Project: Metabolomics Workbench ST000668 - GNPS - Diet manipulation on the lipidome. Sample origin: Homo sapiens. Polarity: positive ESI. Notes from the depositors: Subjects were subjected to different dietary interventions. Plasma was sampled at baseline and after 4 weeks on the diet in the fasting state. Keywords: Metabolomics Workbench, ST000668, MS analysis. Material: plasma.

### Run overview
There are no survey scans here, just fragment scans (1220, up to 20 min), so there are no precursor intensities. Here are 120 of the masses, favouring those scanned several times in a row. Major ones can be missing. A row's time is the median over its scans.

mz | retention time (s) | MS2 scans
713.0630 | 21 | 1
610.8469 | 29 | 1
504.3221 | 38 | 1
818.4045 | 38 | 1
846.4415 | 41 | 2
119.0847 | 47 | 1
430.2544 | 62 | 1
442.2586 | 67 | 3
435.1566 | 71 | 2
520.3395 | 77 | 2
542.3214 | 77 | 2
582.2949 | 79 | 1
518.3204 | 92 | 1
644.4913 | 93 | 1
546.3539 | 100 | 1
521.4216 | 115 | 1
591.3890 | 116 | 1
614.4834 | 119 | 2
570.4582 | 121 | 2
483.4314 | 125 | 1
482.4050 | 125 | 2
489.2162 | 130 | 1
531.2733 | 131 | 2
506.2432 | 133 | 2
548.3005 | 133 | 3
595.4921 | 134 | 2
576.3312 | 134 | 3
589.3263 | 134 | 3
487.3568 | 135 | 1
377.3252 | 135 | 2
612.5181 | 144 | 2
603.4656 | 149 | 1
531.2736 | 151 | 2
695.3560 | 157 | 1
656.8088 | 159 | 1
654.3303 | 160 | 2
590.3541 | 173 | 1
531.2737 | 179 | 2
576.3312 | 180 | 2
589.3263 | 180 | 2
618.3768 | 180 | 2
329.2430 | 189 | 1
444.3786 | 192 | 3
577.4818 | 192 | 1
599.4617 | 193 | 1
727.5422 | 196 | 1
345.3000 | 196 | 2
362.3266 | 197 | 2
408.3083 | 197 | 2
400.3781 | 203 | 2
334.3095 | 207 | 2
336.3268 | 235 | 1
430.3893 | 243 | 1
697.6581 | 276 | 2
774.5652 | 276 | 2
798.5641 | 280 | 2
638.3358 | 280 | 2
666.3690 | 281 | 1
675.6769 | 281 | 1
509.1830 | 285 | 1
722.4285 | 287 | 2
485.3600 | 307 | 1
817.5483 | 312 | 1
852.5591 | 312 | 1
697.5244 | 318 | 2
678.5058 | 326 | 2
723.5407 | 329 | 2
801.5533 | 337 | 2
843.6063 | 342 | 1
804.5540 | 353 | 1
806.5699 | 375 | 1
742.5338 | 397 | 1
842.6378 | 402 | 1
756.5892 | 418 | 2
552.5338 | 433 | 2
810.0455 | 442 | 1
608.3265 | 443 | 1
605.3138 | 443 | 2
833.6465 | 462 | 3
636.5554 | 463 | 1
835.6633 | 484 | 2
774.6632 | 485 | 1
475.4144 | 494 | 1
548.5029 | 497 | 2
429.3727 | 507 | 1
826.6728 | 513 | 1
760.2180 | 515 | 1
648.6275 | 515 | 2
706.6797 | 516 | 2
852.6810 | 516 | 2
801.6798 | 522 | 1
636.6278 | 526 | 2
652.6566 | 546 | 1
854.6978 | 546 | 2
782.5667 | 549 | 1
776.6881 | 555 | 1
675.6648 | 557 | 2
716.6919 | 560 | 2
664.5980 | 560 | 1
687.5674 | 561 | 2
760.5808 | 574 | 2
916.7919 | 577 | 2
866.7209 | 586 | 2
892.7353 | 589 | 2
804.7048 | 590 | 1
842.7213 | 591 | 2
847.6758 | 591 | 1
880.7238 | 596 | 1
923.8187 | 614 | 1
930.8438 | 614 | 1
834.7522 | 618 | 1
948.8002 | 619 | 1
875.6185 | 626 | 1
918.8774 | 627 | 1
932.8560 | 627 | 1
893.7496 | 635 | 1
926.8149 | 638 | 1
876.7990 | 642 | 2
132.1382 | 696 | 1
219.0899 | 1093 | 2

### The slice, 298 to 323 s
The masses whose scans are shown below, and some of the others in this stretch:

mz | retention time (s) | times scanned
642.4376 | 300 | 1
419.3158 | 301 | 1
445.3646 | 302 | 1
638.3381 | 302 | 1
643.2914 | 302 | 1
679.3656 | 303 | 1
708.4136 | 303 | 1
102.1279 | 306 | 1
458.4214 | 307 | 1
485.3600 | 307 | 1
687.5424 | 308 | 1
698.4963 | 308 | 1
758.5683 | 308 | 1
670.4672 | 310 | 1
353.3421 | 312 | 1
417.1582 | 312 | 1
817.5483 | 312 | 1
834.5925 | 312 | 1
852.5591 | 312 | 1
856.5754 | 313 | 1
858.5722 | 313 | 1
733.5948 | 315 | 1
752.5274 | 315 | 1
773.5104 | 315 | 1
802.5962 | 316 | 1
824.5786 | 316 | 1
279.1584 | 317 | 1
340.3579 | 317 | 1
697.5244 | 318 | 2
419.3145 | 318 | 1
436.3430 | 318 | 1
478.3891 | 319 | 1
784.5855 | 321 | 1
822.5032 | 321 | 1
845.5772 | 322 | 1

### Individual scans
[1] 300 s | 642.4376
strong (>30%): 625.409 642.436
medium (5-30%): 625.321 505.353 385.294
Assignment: Tentative composition C38H60NO7+.
Possible structures for C38H56O7 [M+NH4]+ (probability): CCCCCCCCCCCCCCCC(=O)OCC(O)C1OC(c2ccc(C)cc2)OC2COC(c3ccc(C)cc3)OC21 (in silico), p=0.10; not listed, p=0.90
Peaks: m/z 385.294 C22H41O5+; m/z 505.353 C30H49O6+; m/z 625.409 C38H57O7+ (NH3 lost); m/z 642.436 precursor

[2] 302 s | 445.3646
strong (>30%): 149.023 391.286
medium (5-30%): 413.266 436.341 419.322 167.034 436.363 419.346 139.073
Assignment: Tentative composition C29H49O3+. This scan alone may not settle the call. Some main peaks are unassigned, so the spectrum may be mixed.

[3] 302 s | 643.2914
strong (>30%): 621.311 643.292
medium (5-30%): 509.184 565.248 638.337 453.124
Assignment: Ion C33H50NaO7P2+, likely [M+Na]+ of C33H50O7P2; structure open. Some main peaks are unassigned, so the spectrum may be mixed.

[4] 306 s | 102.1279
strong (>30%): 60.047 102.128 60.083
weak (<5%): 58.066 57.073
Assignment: Tentative composition C6H16N+. Some main peaks are unassigned, so the spectrum may be mixed.

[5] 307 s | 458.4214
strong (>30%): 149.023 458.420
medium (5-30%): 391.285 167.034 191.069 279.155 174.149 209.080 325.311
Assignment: Tentative composition C27H56NO4+. This scan alone may not settle the call.

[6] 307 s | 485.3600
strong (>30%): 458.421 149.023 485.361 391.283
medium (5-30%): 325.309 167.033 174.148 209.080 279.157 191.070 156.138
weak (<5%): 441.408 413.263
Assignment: Tentative composition C29H50NaO4+. This ion alone may not settle the call.
Peaks: m/z 149.023 C8H5O3+; m/z 167.033 C8H7O4+; m/z 191.070 C11H11O3+; m/z 209.080 C11H13O4+; m/z 325.309 C21H41O2+; m/z 485.361 precursor

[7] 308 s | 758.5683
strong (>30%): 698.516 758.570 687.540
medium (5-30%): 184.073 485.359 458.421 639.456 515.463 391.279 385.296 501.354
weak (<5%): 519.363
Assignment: Lipid PC 34:2 (C42H80NO8P, [M+H]+); chains and positions are not fixed.
Peaks: m/z 184.073 C5H15NO4P+; m/z 385.296 C22H41O5+; m/z 458.421 C27H56NO4+; m/z 485.359 C24H54O7P+; m/z 501.354 C24H54O8P+; m/z 515.463 C31H63O5+; m/z 698.516 C39H73NO7P+ (C3H8O lost); m/z 758.570 precursor

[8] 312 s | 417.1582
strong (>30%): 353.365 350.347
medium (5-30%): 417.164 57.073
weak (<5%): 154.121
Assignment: Tentative composition C19H31O6P2+. This scan alone may not settle the call. Some main peaks are unassigned, so the spectrum may be mixed.

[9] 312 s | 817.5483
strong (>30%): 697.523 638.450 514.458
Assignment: Tentative composition C48H73N4O7+. This scan alone may not settle the call.

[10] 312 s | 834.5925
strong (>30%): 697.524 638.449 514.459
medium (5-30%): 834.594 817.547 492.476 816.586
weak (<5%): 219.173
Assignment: Tentative composition C44H84NO13+.
Peaks: m/z 219.173 C15H23O+; m/z 492.476 C32H62NO2+; m/z 638.449 C32H64NO11+; m/z 697.524 C40H73O9+; m/z 816.586 C44H82NO12+ (H2O lost); m/z 834.594 precursor

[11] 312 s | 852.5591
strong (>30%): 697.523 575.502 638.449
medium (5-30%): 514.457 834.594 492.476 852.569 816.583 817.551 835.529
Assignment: Tentative composition C43H83NO13P+.
Peaks: m/z 492.476 C32H62NO2+; m/z 575.502 C37H67O4+; m/z 697.523 C40H73O9+; m/z 835.529 C43H80O13P+ (NH3 lost); m/z 852.569 precursor

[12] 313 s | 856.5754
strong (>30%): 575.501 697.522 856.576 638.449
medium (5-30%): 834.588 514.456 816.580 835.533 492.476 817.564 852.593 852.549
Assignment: Probably Hex2Cer 32:1;O2, C44H83NO13, as [M+Na]+. This ion alone may not settle the call.
Peaks: m/z 514.456 C32H61NNaO2+; m/z 638.449 C32H64NO11+; m/z 856.576 precursor

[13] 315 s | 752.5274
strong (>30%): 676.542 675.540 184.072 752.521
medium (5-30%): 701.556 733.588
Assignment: Tentative composition C42H75NO8P+. This scan alone may not settle the call.
Peaks: m/z 184.072 C5H15NO4P+; m/z 752.521 precursor

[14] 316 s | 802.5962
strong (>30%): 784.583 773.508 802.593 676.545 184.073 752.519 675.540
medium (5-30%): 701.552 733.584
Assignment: Tentative composition C44H85NO9P+. This scan alone may not settle the call.
Peaks: m/z 184.073 C5H15NO4P+; m/z 676.545 C41H75NO4P+; m/z 784.583 C44H83NO8P+ (H2O lost); m/z 802.593 precursor

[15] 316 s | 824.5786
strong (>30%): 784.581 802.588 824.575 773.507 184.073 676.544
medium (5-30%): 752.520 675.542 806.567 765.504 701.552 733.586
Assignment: Ion C46H83NO9P+, likely [M+H]+ of C46H82NO9P; structure open. Class: Glycerophospholipids. This scan alone may not settle the call.
Peaks: m/z 184.073 C5H15NO4P+; m/z 676.544 C41H75NO4P+; m/z 733.586 C45H82O5P+ (CHNO4 lost); m/z 752.520 C42H75NO8P+ (C4H8O lost); m/z 765.504 C43H74O9P+ (C3H9N lost); m/z 806.567 C46H81NO8P+ (H2O lost); m/z 824.575 precursor

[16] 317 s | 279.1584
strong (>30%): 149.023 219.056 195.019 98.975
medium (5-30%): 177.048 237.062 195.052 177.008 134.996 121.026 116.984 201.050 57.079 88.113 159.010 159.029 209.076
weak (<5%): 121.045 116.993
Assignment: Ion C16H23O4+, likely [M+H]+ of C16H22O4; structure open. Some main peaks are unassigned, so the spectrum may be mixed.

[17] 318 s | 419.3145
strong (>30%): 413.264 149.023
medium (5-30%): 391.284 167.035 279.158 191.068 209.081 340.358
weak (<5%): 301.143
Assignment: Ion formula C26H43O4+; adduct and structure open.
Peaks: m/z 149.023 C8H5O3+; m/z 167.035 C8H7O4+; m/z 209.081 C11H13O4+; m/z 279.158 C16H23O4+; m/z 391.284 C24H39O4+ (C2H4 lost)

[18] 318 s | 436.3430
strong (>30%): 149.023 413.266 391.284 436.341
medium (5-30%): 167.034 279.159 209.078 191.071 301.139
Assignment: Ion C26H46NO4+, likely [M+NH4]+ of C26H42O4; structure open. Class: Benzene and substituted derivatives. This scan alone may not settle the call.
Peaks: m/z 149.023 C8H5O3+; m/z 167.034 C8H7O4+; m/z 191.071 C11H11O3+; m/z 279.159 C16H23O4+; m/z 391.284 C24H39O4+ (C2H7N lost); m/z 436.341 precursor

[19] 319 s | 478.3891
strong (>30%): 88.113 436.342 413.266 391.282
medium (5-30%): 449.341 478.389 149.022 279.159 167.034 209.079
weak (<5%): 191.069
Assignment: Tentative composition C29H52NO4+.
Peaks: m/z 88.113 C5H14N+; m/z 149.022 C8H5O3+; m/z 167.034 C8H7O4+; m/z 191.069 C11H11O3+; m/z 209.079 C11H13O4+; m/z 279.159 C16H23O4+; m/z 391.282 C24H39O4+ (C5H13N lost); m/z 436.342 C26H46NO4+ (C3H6 lost); m/z 478.389 precursor

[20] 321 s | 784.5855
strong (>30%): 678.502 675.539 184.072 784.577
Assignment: Ion C44H83NO8P+, likely [M+H]+ of C44H82NO8P; structure open.
Peaks: m/z 184.072 C5H15NO4P+; m/z 678.502 C36H73NO8P+; m/z 784.577 precursor

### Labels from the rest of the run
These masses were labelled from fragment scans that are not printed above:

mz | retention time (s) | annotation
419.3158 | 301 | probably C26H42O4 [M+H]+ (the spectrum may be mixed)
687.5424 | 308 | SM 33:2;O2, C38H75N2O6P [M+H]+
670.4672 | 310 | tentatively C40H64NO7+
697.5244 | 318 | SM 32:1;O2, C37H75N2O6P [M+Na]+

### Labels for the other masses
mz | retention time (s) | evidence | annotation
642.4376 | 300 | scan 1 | tentatively C38H60NO7+
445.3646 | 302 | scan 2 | tentatively C29H49O3+ (the spectrum may be mixed)
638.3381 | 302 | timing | probably [M+NH4]+ of the molecule that gives 643.2914 (C33H50O7P2)
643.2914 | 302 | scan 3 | probably C33H50O7P2 [M+Na]+ (the spectrum may be mixed)
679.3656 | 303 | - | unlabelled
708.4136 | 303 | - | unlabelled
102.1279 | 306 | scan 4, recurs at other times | tentatively C6H16N+ (the spectrum may be mixed) (perhaps background, or a peak's tail)
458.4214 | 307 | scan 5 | tentatively C27H56NO4+
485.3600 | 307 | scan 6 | tentatively C29H50NaO4+
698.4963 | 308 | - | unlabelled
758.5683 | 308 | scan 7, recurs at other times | PC 34:2, C42H80NO8P [M+H]+ (perhaps background, or a peak's tail)
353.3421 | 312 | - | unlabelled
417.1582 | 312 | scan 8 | tentatively C19H31O6P2+ (the spectrum may be mixed)
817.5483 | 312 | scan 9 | tentatively C48H73N4O7+
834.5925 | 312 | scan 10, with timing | probably [M+H]+ of the molecule that gives 856.5754 (likely Hex2Cer 32:1;O2)
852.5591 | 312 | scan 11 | tentatively C43H83NO13P+
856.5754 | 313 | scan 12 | likely Hex2Cer 32:1;O2, C44H83NO13 [M+Na]+
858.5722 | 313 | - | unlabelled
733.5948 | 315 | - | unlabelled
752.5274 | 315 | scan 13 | tentatively C42H75NO8P+
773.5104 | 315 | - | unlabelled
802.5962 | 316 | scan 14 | tentatively C44H85NO9P+
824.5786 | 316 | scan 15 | probably C46H82NO9P [M+H]+
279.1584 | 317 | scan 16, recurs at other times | probably C16H22O4 [M+H]+ (the spectrum may be mixed) (perhaps background, or a peak's tail)
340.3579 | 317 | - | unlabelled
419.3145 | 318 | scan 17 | C26H43O4+
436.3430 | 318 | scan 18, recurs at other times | probably C26H42O4 [M+NH4]+ (perhaps background, or a peak's tail)
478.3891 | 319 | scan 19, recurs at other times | tentatively C29H52NO4+ (perhaps background, or a peak's tail)
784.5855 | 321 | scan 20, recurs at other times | probably C44H82NO8P [M+H]+ (perhaps background, or a peak's tail)
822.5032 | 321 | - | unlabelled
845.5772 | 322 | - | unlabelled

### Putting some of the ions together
- At 302 s, 2 masses probably come from one molecule, C33H50O7P2: 643.2914 [M+Na]+ and 638.3381 [M+NH4]+.
- At 313 s, 2 masses probably come from one molecule, likely Hex2Cer 32:1;O2 (C44H83NO13): 856.5754 [M+Na]+ and 834.5925 [M+H]+.